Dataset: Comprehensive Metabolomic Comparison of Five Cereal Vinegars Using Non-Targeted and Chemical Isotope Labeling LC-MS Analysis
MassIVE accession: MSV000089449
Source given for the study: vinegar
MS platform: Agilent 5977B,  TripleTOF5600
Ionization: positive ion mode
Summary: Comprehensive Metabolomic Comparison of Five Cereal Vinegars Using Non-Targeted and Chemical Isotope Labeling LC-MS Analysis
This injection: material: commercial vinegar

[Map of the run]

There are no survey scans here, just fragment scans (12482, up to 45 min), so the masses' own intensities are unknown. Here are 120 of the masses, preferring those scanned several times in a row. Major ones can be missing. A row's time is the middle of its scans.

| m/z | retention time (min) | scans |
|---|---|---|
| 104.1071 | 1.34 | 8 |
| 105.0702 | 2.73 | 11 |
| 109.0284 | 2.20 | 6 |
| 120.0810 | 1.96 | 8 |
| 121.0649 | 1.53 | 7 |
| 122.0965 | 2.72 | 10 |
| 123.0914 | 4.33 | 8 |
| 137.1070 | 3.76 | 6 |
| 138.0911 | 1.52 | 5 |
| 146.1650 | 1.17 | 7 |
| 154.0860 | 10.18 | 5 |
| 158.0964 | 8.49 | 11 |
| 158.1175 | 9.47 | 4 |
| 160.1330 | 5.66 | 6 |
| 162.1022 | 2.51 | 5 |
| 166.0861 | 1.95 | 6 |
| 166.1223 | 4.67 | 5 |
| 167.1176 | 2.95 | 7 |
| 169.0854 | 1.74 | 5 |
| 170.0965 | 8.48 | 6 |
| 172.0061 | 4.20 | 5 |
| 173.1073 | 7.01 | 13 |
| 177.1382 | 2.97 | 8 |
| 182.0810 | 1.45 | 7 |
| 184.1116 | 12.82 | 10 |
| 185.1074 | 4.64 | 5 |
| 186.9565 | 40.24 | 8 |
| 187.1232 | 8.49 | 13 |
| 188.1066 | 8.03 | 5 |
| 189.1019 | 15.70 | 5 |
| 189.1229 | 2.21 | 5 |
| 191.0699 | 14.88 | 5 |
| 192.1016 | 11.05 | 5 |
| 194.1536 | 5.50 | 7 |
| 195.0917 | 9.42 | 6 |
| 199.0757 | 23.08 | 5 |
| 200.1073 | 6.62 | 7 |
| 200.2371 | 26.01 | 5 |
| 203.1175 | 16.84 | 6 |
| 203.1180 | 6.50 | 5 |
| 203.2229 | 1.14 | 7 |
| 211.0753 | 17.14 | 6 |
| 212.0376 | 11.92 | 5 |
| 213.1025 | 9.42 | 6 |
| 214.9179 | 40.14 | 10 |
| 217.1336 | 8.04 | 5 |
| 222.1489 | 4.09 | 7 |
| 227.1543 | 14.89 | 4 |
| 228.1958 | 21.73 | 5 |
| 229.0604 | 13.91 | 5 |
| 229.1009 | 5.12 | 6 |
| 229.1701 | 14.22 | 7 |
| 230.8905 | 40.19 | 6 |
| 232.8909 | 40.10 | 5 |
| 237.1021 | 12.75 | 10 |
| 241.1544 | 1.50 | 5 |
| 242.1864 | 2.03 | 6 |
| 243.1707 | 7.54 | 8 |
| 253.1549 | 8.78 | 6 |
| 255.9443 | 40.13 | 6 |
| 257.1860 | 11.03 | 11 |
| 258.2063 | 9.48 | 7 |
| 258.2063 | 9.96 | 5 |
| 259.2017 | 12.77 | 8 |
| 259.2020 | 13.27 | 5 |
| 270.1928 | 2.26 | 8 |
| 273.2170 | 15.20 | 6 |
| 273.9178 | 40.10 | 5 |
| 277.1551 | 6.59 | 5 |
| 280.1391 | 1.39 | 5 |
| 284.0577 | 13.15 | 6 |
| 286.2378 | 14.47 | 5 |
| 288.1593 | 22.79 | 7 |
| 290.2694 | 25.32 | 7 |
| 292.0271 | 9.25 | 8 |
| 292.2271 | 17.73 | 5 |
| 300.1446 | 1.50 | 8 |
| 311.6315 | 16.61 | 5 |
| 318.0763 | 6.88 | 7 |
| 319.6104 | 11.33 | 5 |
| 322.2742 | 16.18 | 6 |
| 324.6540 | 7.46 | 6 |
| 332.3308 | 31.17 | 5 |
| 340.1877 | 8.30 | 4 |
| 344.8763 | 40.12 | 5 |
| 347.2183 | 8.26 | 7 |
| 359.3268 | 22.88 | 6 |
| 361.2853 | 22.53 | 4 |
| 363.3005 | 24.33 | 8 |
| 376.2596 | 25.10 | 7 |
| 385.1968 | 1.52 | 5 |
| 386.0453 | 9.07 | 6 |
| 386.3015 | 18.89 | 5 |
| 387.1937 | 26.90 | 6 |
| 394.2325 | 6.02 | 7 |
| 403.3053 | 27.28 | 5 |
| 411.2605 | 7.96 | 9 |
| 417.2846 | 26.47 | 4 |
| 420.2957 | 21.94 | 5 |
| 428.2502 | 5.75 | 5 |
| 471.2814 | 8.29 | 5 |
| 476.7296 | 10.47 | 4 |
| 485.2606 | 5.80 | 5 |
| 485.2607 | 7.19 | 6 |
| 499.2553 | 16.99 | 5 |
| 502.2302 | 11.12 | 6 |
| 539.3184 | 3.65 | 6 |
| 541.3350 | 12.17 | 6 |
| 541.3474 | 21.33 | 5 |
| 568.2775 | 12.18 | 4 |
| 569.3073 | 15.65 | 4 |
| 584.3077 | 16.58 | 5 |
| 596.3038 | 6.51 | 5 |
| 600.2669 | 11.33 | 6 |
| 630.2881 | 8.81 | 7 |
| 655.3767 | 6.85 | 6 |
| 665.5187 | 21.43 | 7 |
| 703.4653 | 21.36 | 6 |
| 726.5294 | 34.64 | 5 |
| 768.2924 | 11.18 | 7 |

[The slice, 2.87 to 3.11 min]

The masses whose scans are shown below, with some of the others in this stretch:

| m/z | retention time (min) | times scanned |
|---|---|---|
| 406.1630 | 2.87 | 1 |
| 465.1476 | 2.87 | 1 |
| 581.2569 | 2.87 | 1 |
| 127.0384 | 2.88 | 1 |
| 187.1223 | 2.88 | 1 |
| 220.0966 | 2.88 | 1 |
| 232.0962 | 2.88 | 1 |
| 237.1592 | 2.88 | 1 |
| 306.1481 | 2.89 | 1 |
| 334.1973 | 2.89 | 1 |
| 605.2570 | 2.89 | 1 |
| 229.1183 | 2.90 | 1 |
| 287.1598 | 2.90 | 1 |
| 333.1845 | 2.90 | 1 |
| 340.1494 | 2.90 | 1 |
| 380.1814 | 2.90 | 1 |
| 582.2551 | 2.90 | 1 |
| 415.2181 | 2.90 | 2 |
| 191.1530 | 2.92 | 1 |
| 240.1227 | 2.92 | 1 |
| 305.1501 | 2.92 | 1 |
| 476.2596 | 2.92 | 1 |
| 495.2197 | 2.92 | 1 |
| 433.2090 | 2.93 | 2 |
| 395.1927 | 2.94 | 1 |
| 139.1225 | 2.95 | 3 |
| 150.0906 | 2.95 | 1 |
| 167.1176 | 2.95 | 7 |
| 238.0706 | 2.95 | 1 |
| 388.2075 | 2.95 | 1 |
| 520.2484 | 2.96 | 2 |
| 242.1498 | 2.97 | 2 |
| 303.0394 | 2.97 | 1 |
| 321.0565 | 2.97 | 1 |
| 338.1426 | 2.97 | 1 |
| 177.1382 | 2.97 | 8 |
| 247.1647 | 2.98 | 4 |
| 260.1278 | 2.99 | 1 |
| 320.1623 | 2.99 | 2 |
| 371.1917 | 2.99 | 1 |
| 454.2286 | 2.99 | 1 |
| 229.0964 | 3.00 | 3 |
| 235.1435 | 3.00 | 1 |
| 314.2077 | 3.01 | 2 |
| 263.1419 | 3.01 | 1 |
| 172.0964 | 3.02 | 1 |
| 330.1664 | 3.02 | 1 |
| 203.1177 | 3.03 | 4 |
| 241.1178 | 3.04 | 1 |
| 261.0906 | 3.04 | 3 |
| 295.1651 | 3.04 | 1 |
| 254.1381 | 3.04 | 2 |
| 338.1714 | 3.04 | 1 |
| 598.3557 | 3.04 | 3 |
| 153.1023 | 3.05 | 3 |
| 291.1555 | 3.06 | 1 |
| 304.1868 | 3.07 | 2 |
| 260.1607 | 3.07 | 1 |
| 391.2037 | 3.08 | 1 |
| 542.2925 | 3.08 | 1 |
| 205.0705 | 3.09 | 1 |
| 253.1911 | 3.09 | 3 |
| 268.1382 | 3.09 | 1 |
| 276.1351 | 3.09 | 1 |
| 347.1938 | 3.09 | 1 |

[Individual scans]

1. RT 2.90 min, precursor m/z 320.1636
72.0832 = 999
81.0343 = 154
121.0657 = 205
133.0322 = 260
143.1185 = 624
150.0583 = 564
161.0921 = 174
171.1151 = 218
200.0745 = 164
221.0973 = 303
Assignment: Ion C13H26N3O4S+, likely [M+H]+ of C13H25N3O4S; structure open.
Assigned peaks:
221.0973: C8H17N2O3S+ loss of C5H9NO
200.0745: C9H14NO2S+
161.0921: C6H13N2O3+
150.0583: C5H12NO2S+
143.1185: C7H15N2O+
133.0322: C5H9O2S+
121.0657: C8H9O+
81.0343: C5H5O+

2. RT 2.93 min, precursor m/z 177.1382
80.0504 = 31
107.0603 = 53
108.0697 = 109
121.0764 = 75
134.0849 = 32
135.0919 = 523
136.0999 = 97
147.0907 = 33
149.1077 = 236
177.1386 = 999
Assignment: Ion C11H17N2+, likely [M+H]+ of C11H16N2; structure open.
Assigned peaks:
177.1386: C11H17N2+ precursor
149.1077: C9H13N2+ loss of C2H4
136.0999: C8H12N2+•
135.0919: C8H11N2+ loss of C3H6
121.0764: C7H9N2+ loss of C4H8
107.0603: C6H7N2+ loss of C5H10
80.0504: C5H6N+ loss of C6H11N
Chance of each structure for C11H16N2 [M+H]+:
1,2,3,4,6,7,8,9-octahydropyrido[1,2-a]benzimidazole, C1CCc2c(nc3n2CCCC3)C1: 0.19
none of these: 0.81

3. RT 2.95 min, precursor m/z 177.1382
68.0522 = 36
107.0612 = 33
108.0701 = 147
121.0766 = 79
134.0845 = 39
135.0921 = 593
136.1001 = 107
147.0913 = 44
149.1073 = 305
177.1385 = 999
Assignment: Ion C11H17N2+, likely [M+H]+ of C11H16N2; structure open.
Assigned peaks:
177.1385: C11H17N2+ precursor
149.1073: C9H13N2+ loss of C2H4
147.0913: C9H11N2+ loss of C2H6
136.1001: C8H12N2+•
135.0921: C8H11N2+ loss of C3H6
121.0766: C7H9N2+ loss of C4H8
107.0612: C6H7N2+ loss of C5H10
Chance of each structure for C11H16N2 [M+H]+:
1,2,3,4,6,7,8,9-octahydropyrido[1,2-a]benzimidazole, C1CCc2c(nc3n2CCCC3)C1: 0.19
none of these: 0.81

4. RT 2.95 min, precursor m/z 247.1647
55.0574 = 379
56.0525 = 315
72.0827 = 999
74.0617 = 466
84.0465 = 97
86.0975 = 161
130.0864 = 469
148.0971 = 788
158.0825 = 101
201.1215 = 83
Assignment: Fragments with one fitting formula: 158.0825 C7H12NO3+, 148.0971 C6H14NO3+, 86.0975 C5H12N+. No confident formula. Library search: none.

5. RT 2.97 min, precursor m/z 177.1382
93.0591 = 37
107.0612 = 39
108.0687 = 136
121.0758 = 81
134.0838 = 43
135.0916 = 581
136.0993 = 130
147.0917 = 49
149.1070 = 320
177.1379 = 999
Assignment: Ion C11H17N2+, likely [M+H]+ of C11H16N2; structure open.
Assigned peaks:
177.1379: C11H17N2+ precursor
149.1070: C9H13N2+ loss of C2H4
147.0917: C9H11N2+ loss of C2H6
136.0993: C8H12N2+•
135.0916: C8H11N2+ loss of C3H6
121.0758: C7H9N2+ loss of C4H8
108.0687: C6H8N2+•
107.0612: C6H7N2+ loss of C5H10
Chance of each structure for C11H16N2 [M+H]+:
1,2,3,4,6,7,8,9-octahydropyrido[1,2-a]benzimidazole, C1CCc2c(nc3n2CCCC3)C1: 0.19
none of these: 0.81

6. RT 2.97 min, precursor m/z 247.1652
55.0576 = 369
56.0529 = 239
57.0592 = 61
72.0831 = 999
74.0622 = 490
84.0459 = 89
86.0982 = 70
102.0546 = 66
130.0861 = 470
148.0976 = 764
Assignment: Fragments with one fitting formula: 148.0976 C6H14NO3+, 102.0546 C4H8NO2+. No confident formula. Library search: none.

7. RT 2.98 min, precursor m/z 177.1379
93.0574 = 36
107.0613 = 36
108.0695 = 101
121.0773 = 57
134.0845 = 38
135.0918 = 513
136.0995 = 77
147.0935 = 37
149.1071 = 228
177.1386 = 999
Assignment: Ion C11H17N2+, likely [M+H]+ of C11H16N2; structure open.
Assigned peaks:
177.1386: C11H17N2+ precursor
149.1071: C9H13N2+ loss of C2H4
136.0995: C8H12N2+•
135.0918: C8H11N2+ loss of C3H6
121.0773: C7H9N2+ loss of C4H8
108.0695: C6H8N2+•
107.0613: C6H7N2+ loss of C5H10
Chance of each structure for C11H16N2 [M+H]+:
1,2,3,4,6,7,8,9-octahydropyrido[1,2-a]benzimidazole, C1CCc2c(nc3n2CCCC3)C1: 0.19
none of these: 0.81

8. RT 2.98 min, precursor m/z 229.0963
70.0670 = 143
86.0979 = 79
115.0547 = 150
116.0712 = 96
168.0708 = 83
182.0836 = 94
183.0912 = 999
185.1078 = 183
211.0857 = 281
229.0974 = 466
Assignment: Ion C13H13N2O2+, likely [M+H]+ of C13H12N2O2; structure open.
Assigned peaks:
229.0974: C13H13N2O2+ precursor
211.0857: C13H11N2O+ loss of H2O
185.1078: C12H13N2+ loss of CO2
183.0912: C12H11N2+ loss of CH2O2
115.0547: C9H7+

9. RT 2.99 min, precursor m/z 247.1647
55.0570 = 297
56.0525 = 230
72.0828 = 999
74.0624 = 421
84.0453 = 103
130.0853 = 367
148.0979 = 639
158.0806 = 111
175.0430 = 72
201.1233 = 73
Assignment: Fragments with one fitting formula: 148.0979 C6H14NO3+, 84.0453 C4H6NO+. No confident formula. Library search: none.

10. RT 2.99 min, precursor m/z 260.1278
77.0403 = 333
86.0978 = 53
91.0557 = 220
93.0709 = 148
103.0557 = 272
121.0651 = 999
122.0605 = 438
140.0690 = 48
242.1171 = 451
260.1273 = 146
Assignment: Ion C15H18NO3+, likely [M+H]+ of C15H17NO3; structure open.
Assigned peaks:
260.1273: C15H18NO3+ precursor
242.1171: C15H16NO2+ loss of H2O
122.0605: C7H8NO+
121.0651: C8H9O+
103.0557: C8H7+
93.0709: C7H9+
86.0978: C5H12N+

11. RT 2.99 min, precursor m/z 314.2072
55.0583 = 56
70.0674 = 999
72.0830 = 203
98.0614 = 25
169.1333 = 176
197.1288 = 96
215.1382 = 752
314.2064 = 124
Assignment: Ion C15H28N3O4+, likely [M+H]+ of C15H27N3O4; structure open. Some main peaks are unassigned, so the spectrum may be mixed.

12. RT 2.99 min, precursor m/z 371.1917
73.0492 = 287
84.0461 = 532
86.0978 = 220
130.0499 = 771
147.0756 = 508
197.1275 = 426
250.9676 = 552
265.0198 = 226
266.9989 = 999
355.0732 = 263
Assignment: Fragments with one fitting formula: 130.0499 C5H8NO3+, 86.0978 C5H12N+. No confident formula. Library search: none.

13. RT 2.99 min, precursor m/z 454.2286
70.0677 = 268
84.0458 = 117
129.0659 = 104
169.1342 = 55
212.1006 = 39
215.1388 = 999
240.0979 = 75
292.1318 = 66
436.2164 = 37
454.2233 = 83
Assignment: Ion C20H32N5O7+, likely [M+H]+ of C20H31N5O7; structure open.
Assigned peaks:
240.0979: C10H14N3O4+
215.1388: C10H19N2O3+
169.1342: C9H17N2O+
129.0659: C5H9N2O2+
Chance of each structure for C20H31N5O7 [M+H]+:
CC(C)C(NC(=O)C1CCCN1C(=O)C(CCC(N)=O)NC(=O)C1CCC(=O)N1)C(=O)O (in silico): 0.14
none of these: 0.86

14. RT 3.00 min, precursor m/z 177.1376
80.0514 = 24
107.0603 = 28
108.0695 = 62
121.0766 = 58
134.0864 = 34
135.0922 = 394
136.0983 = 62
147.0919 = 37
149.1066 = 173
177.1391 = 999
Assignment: Ion C11H17N2+, likely [M+H]+ of C11H16N2; structure open.
Assigned peaks:
177.1391: C11H17N2+ precursor
149.1066: C9H13N2+ loss of C2H4
147.0919: C9H11N2+ loss of C2H6
135.0922: C8H11N2+ loss of C3H6
121.0766: C7H9N2+ loss of C4H8
108.0695: C6H8N2+•
107.0603: C6H7N2+ loss of C5H10
Chance of each structure for C11H16N2 [M+H]+:
1,2,3,4,6,7,8,9-octahydropyrido[1,2-a]benzimidazole, C1CCc2c(nc3n2CCCC3)C1: 0.19
none of these: 0.81

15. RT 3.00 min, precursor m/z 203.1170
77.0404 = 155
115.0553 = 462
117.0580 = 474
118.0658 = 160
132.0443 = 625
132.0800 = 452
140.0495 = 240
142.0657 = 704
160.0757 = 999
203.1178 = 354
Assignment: Tentatively 2'-methylspiro[1H-indole-3,3'-pyrrolidine]-2-one, CC1NCCC12C(=O)Nc1ccccc12 or a related isomer (C12H14N2O, [M+H]+).
Assigned peaks:
160.0757: C10H10NO+ loss of C2H5N
142.0657: C10H8N+ loss of C2H7NO
140.0495: C10H6N+
132.0800: C9H10N+ loss of C3H5NO
132.0443: C8H6NO+ loss of C4H9N
118.0658: C8H8N+ loss of C4H7NO
117.0580: C8H7N+•
115.0553: C9H7+ loss of C3H8N2O
Chance of each structure for C12H14N2O [M+H]+:
2'-methylspiro[1H-indole-3,3'-pyrrolidine]-2-one, CC1NCCC12C(=O)Nc1ccccc12: 0.38
none of these: 0.62

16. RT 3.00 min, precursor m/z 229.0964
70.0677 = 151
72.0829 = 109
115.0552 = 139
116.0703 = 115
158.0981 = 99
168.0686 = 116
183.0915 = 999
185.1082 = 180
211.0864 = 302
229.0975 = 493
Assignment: Ion C13H13N2O2+, likely [M+H]+ of C13H12N2O2; structure open.
Assigned peaks:
229.0975: C13H13N2O2+ precursor
211.0864: C13H11N2O+ loss of H2O
185.1082: C12H13N2+ loss of CO2
183.0915: C12H11N2+ loss of CH2O2
168.0686: C11H8N2+•
115.0552: C9H7+

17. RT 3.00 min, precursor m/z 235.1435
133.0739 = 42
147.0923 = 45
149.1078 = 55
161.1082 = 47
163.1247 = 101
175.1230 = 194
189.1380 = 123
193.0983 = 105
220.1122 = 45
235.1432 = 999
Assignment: Ion C13H19N2O2+, likely [M+H]+ of C13H18N2O2; structure open.
Assigned peaks:
235.1432: C13H19N2O2+ precursor
193.0983: C10H13N2O2+ loss of C3H6
189.1380: C12H17N2+ loss of CH2O2
175.1230: C11H15N2+ loss of C2H4O2
161.1082: C10H13N2+ loss of C3H6O2
149.1078: C9H13N2+ loss of C4H6O2
147.0923: C9H11N2+ loss of C4H8O2

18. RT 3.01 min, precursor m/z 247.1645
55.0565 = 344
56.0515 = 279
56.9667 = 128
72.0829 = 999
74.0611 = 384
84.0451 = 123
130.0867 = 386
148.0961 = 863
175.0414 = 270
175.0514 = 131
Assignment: Fragments with one fitting formula: 148.0961 C6H14NO3+, 84.0451 C4H6NO+, 74.0611 C3H8NO+. No confident formula. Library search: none.

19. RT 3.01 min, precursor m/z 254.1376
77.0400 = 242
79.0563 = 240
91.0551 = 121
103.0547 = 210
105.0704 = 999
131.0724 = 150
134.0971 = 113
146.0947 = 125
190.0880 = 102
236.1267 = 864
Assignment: Ion C13H20NO4+, likely [M+H]+ of C13H19NO4; structure open.
Assigned peaks:
190.0880: C11H12NO2+
134.0971: C9H12N+
131.0724: C9H9N+•
105.0704: C8H9+
103.0547: C8H7+
91.0551: C7H7+

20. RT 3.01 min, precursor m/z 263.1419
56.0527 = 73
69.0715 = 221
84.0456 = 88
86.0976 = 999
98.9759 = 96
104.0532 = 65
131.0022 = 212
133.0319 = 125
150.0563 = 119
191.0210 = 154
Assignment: Likely H-Ile-Met-OH, CCC(C)C(N)C(=O)NC(CCSC)C(=O)O or a close isomer (C11H22N2O3S, [M+H]+).
Assigned peaks:
133.0319: C5H9O2S+
104.0532: C4H10NS+
86.0976: C5H12N+
84.0456: C4H6NO+

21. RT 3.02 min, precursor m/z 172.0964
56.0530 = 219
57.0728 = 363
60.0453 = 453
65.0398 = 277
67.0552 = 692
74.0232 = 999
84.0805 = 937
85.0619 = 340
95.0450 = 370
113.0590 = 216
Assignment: Ion C8H14NO3+, likely [M+H]+ of C8H13NO3; structure open.
Assigned peaks:
113.0590: C6H9O2+ loss of C2H5NO
84.0805: C5H10N+ loss of C3H4O3
74.0232: C2H4NO2+ loss of C6H10O
67.0552: C5H7+
65.0398: C5H5+
60.0453: C2H6NO+

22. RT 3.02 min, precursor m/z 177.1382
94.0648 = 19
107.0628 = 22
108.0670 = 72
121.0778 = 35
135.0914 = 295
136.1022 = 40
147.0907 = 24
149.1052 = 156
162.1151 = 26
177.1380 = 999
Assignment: Tentative composition C11H17N2+. This spectrum alone may not be enough to confirm it.

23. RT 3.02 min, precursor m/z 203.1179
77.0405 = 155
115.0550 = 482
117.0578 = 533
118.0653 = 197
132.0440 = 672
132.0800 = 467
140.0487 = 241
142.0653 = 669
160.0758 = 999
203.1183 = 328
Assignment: Tentatively 2'-methylspiro[1H-indole-3,3'-pyrrolidine]-2-one, CC1NCCC12C(=O)Nc1ccccc12 or a related isomer (C12H14N2O, [M+H]+).
Assigned peaks:
203.1183: C12H15N2O+ precursor
160.0758: C10H10NO+ loss of C2H5N
142.0653: C10H8N+ loss of C2H7NO
132.0440: C8H6NO+ loss of C4H9N
118.0653: C8H8N+ loss of C4H7NO
117.0578: C8H7N+•
115.0550: C9H7+ loss of C3H8N2O
Chance of each structure for C12H14N2O [M+H]+:
2'-methylspiro[1H-indole-3,3'-pyrrolidine]-2-one, CC1NCCC12C(=O)Nc1ccccc12: 0.38
none of these: 0.62

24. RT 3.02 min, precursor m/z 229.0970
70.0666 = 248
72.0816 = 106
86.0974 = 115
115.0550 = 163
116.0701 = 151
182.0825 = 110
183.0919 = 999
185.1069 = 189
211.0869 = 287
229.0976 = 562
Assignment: Ion C13H13N2O2+, likely [M+H]+ of C13H12N2O2; structure open.
Assigned peaks:
229.0976: C13H13N2O2+ precursor
211.0869: C13H11N2O+ loss of H2O
185.1069: C12H13N2+ loss of CO2
183.0919: C12H11N2+ loss of CH2O2
115.0550: C9H7+

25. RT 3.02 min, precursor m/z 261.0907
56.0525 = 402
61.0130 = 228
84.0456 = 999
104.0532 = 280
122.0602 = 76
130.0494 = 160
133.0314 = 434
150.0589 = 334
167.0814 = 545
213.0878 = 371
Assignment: [M+H]+ of C10H16N2O4S. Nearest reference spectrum PyroGlu-Met, CSCCC(NC(=O)C1CCC(=O)N1)C(=O)O; the fit is partial, so an isomer is as likely.
Assigned peaks:
213.0878: C9H13N2O4+ loss of CH4S
167.0814: C8H11N2O2+ loss of C2H6O2S
150.0589: C5H12NO2S+
133.0314: C5H9O2S+
130.0494: C5H8NO3+
122.0602: C7H8NO+
104.0532: C4H10NS+
84.0456: C4H6NO+

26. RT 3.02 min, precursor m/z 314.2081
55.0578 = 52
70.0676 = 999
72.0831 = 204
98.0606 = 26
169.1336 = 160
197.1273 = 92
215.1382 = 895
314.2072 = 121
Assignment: Tentative composition C15H28N3O4+. Another ion of the same compound would help confirm this. Some main peaks are unassigned, so the spectrum may be mixed.

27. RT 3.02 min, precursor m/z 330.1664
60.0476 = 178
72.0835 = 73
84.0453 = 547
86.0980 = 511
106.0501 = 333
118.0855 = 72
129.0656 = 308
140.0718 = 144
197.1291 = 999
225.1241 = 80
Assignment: The ion is C14H24N3O6+.
Assigned peaks:
225.1241: C11H17N2O3+
197.1291: C10H17N2O2+
140.0718: C7H10NO2+
129.0656: C5H9N2O2+
118.0855: C5H12NO2+
106.0501: C3H8NO3+
84.0453: C4H6NO+
Chance of each structure:
Glu-Ile-Ser, CCC(C)C(NC(=O)C(N)CCC(=O)O)C(=O)NC(CO)C(=O)O as [M+H-H2O]+: 0.09
CCC(C)C(NC(=O)C1CCC(=O)N1)C(=O)NC(CO)C(=O)O as [M+H]+ (in silico): 0.06
none of these: 0.85

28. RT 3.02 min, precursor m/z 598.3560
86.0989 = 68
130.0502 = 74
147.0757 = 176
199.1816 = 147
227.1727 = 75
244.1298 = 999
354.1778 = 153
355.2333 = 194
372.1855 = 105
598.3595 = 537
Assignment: Ion C27H48N7O8+, likely [M+H]+ of C27H47N7O8; structure open.
Assigned peaks:
598.3595: C27H48N7O8+ precursor
372.1855: C10H26N7O8+
354.1778: C15H24N5O5+
199.1816: C11H23N2O+
130.0502: C5H8NO3+

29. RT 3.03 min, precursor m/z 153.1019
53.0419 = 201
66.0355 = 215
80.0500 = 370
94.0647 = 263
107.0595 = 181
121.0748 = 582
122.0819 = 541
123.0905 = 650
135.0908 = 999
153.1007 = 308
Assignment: Tentative composition C8H13N2O+. This spectrum alone may not be enough to confirm it.

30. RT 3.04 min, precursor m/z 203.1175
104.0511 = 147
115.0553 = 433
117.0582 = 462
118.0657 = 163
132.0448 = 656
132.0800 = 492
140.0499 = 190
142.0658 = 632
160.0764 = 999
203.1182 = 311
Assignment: Tentatively 2'-methylspiro[1H-indole-3,3'-pyrrolidine]-2-one, CC1NCCC12C(=O)Nc1ccccc12 or a related isomer (C12H14N2O, [M+H]+).
Assigned peaks:
203.1182: C12H15N2O+ precursor
160.0764: C10H10NO+ loss of C2H5N
142.0658: C10H8N+ loss of C2H7NO
140.0499: C10H6N+
132.0448: C8H6NO+ loss of C4H9N
118.0657: C8H8N+ loss of C4H7NO
117.0582: C8H7N+•
115.0553: C9H7+ loss of C3H8N2O
Chance of each structure for C12H14N2O [M+H]+:
2'-methylspiro[1H-indole-3,3'-pyrrolidine]-2-one, CC1NCCC12C(=O)Nc1ccccc12: 0.38
none of these: 0.62

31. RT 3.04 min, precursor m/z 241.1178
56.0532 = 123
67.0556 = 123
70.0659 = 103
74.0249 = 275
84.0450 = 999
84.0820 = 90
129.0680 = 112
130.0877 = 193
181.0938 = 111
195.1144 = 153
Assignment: The ion is C11H17N2O4+. Likely class: Carboxylic acids and derivatives.
Assigned peaks:
195.1144: C10H15N2O2+ loss of CH2O2
130.0877: C6H12NO2+
84.0820: C5H10N+
84.0450: C4H6NO+
74.0249: C2H4NO2+
70.0659: C4H8N+

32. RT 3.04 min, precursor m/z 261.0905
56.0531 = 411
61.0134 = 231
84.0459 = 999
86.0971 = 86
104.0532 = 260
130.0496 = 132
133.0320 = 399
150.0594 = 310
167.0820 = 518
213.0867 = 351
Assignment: The ion is C10H17N2O4S+. Likely class: Carboxylic acids and derivatives.
Assigned peaks:
213.0867: C9H13N2O4+ loss of CH4S
167.0820: C8H11N2O2+ loss of C2H6O2S
150.0594: C5H12NO2S+
133.0320: C5H9O2S+
130.0496: C5H8NO3+
104.0532: C4H10NS+
86.0971: C5H12N+

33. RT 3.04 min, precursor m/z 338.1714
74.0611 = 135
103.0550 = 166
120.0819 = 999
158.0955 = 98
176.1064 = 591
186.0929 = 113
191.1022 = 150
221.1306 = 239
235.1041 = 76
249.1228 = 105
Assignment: Tentatively Phe-Thr-Ala, CC(NC(=O)C(NC(=O)C(N)Cc1ccccc1)C(C)O)C(=O)O or a related isomer (C16H23N3O5, [M+H]+).
Assigned peaks:
249.1228: C13H17N2O3+ loss of C3H7NO2
221.1306: C12H17N2O2+
191.1022: C7H15N2O4+
186.0929: C12H12NO+
176.1064: C11H14NO+
120.0819: C8H10N+
103.0550: C8H7+
74.0611: C3H8NO+
Chance of each structure for C16H23N3O5 [M+H]+:
Phe-Thr-Ala, CC(NC(=O)C(NC(=O)C(N)Cc1ccccc1)C(C)O)C(=O)O: 0.36
none of these: 0.64

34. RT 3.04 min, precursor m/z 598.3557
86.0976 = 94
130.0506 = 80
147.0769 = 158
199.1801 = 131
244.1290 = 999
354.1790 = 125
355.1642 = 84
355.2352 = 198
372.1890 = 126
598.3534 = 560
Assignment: Ion C27H48N7O8+, likely [M+H]+ of C27H47N7O8; structure open.
Assigned peaks:
598.3534: C27H48N7O8+ precursor
372.1890: C15H26N5O6+
354.1790: C15H24N5O5+
244.1290: C10H18N3O4+
199.1801: C11H23N2O+
147.0769: C5H11N2O3+
130.0506: C5H8NO3+
86.0976: C5H12N+

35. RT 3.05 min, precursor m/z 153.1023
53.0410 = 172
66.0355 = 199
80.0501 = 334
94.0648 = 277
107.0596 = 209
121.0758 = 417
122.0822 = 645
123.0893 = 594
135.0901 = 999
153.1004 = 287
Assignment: Tentative composition C8H13N2O+. This spectrum alone may not be enough to confirm it.

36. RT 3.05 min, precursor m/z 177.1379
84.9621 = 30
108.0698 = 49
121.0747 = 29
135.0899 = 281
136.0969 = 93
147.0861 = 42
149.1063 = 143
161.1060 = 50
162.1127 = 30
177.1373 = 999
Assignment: Precursor loses C2H4 to 149.1063, C4H8 to 121.0747. Fragments with one fitting formula: 136.0969 C5H14NO3+. No confident formula. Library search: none.

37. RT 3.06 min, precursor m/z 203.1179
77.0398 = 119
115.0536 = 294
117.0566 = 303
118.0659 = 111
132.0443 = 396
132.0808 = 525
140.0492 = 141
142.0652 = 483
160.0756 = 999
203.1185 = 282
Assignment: Tentatively 2'-methylspiro[1H-indole-3,3'-pyrrolidine]-2-one, CC1NCCC12C(=O)Nc1ccccc12 or a related isomer (C12H14N2O, [M+H]+).
Assigned peaks:
203.1185: C12H15N2O+ precursor
160.0756: C10H10NO+ loss of C2H5N
142.0652: C10H8N+ loss of C2H7NO
140.0492: C10H6N+
132.0808: C9H10N+ loss of C3H5NO
132.0443: C8H6NO+ loss of C4H9N
118.0659: C8H8N+ loss of C4H7NO
117.0566: C8H7N+•
115.0536: C9H7+ loss of C3H8N2O
77.0398: C6H5+
Chance of each structure for C12H14N2O [M+H]+:
2'-methylspiro[1H-indole-3,3'-pyrrolidine]-2-one, CC1NCCC12C(=O)Nc1ccccc12: 0.38
none of these: 0.62

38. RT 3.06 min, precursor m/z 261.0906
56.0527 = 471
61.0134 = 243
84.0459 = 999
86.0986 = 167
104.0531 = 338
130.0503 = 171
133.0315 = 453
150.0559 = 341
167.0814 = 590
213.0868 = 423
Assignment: The ion is C10H17N2O4S+. Likely class: Carboxylic acids and derivatives. A better scan would help confirm this.
Assigned peaks:
213.0868: C9H13N2O4+ loss of CH4S
167.0814: C8H11N2O2+ loss of C2H6O2S
150.0559: C8H8NO2+
133.0315: C5H9O2S+
130.0503: C5H8NO3+
104.0531: C4H10NS+

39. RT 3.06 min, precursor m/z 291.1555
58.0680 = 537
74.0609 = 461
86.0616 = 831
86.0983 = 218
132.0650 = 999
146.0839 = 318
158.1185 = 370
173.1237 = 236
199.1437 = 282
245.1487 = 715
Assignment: Ion C12H23N2O6+, likely [M+H]+ of C12H22N2O6; structure open.
Assigned peaks:
245.1487: C11H21N2O4+ loss of CH2O2
199.1437: C10H19N2O2+ loss of C2H4O4
158.1185: C8H16NO2+
146.0839: C9H10N2+•
132.0650: C5H10NO3+
74.0609: C3H8NO+

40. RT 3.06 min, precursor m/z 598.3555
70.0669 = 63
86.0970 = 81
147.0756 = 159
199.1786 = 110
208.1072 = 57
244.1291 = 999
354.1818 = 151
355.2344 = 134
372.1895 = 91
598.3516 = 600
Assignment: Fragments with one fitting formula: 86.0970 C5H12N+. No confident formula. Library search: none.

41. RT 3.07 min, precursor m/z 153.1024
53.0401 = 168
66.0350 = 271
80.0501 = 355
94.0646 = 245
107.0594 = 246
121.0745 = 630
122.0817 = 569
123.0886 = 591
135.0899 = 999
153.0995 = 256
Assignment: Tentative composition C8H13N2O+. This spectrum alone may not be enough to confirm it.

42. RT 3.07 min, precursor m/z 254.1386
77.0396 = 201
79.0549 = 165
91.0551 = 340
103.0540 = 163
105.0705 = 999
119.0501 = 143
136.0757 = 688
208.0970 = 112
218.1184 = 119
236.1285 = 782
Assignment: Ion C13H20NO4+, likely [M+H]+ of C13H19NO4; structure open.
Assigned peaks:
236.1285: C13H18NO3+ loss of H2O
218.1184: C13H16NO2+ loss of 2 H2O
208.0970: C11H14NO3+ loss of C2H6O
136.0757: C8H10NO+
119.0501: C8H7O+
105.0705: C8H9+
103.0540: C8H7+
91.0551: C7H7+
79.0549: C6H7+
77.0396: C6H5+

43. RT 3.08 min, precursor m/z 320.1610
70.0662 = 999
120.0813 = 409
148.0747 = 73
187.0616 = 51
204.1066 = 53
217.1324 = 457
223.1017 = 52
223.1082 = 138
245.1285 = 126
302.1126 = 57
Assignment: Likely Pro-Phe-Gly, O=C(O)CNC(=O)C(Cc1ccccc1)NC(=O)C1CCCN1 or a close isomer (C16H21N3O4, [M+H]+).
Assigned peaks:
245.1285: C14H17N2O2+ loss of C2H5NO2
223.1082: C11H15N2O3+ loss of C5H7NO
120.0813: C8H10N+
70.0662: C4H8N+

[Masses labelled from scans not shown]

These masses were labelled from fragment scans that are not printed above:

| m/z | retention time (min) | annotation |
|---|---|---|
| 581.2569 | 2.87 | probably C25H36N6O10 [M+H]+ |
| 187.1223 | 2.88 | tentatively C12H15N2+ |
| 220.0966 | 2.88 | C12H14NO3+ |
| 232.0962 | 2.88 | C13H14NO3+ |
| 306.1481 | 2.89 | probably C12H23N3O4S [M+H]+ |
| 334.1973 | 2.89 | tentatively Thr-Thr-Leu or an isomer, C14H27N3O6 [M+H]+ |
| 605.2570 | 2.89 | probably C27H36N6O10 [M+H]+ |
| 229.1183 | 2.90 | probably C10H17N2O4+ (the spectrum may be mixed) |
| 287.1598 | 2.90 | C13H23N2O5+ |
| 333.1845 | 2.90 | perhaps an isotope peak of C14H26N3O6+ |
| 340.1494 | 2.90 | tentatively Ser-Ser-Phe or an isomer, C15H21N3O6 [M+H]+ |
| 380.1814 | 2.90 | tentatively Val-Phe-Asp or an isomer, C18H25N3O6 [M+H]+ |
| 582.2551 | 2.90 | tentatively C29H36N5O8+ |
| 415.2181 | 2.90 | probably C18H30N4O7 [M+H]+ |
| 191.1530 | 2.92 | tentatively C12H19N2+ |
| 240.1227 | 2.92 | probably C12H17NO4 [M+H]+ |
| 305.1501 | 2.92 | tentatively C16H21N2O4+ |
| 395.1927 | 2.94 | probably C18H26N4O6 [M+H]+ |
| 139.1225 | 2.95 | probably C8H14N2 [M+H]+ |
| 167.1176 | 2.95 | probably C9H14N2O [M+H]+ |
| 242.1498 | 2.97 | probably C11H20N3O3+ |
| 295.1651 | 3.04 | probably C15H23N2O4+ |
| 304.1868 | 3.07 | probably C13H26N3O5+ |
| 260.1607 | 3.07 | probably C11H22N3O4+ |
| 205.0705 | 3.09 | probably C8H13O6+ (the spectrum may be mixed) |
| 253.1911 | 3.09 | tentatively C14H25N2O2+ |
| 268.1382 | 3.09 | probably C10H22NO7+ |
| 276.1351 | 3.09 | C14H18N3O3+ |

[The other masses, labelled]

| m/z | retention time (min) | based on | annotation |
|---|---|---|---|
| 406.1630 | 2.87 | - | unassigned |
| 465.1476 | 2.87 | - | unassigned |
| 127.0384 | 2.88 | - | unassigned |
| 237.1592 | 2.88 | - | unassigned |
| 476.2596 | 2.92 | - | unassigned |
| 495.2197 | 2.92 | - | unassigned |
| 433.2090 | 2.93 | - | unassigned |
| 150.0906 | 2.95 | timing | probably [M+H-NH3]+ of the molecule that gives 167.1176 (C9H14N2O) |
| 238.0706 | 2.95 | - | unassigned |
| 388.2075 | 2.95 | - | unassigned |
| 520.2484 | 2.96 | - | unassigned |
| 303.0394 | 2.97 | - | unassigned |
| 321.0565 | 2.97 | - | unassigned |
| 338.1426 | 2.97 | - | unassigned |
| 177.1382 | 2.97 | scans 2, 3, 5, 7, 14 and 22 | probably C11H16N2 [M+H]+ |
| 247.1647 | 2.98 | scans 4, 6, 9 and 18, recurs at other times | unassigned (perhaps background, or a peak's tail) |
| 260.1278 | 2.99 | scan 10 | probably C15H17NO3 [M+H]+ |
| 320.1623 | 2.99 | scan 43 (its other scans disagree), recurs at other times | likely Pro-Phe-Gly or an isomer, C16H21N3O4 [M+H]+ (perhaps background, or a peak's tail) |
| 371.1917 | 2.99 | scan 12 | unassigned |
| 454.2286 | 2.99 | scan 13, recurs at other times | probably C20H31N5O7 [M+H]+ (perhaps background, or a peak's tail) |
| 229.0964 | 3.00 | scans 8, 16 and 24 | probably C13H12N2O2 [M+H]+ |
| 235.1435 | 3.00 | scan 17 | probably C13H18N2O2 [M+H]+ |
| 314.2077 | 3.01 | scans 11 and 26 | probably C15H27N3O4 [M+H]+ (the spectrum may be mixed) |
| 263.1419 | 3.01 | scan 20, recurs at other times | likely H-Ile-Met-OH or an isomer, C11H22N2O3S [M+H]+ (perhaps background, or a peak's tail) |
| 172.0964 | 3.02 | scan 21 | probably C8H13NO3 [M+H]+ |
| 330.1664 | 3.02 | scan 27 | C14H24N3O6+ |
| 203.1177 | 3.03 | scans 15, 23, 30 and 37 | tentatively 2'-methylspiro[1H-indole-3,3'-pyrrolidine]-2-one or an isomer, C12H14N2O [M+H]+ |
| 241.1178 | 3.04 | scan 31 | C11H17N2O4+ |
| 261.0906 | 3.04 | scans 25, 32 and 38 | tentatively PyroGlu-Met or an isomer, C10H16N2O4S [M+H]+ |
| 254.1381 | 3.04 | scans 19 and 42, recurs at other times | probably C13H19NO4 [M+H]+ (perhaps background, or a peak's tail) |
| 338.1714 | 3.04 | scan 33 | tentatively Phe-Thr-Ala or an isomer, C16H23N3O5 [M+H]+ |
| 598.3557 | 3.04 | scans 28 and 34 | probably C27H47N7O8 [M+H]+ |
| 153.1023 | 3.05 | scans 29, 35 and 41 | tentatively C8H13N2O+ |
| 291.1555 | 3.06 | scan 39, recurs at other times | probably C12H22N2O6 [M+H]+ (perhaps background, or a peak's tail) |
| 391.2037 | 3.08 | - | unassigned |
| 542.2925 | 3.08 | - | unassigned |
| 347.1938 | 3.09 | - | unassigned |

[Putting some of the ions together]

- At 2.95 min, 2 masses probably come from one molecule, C9H14N2O: 167.1176 [M+H]+ and 150.0906 [M+H-NH3]+.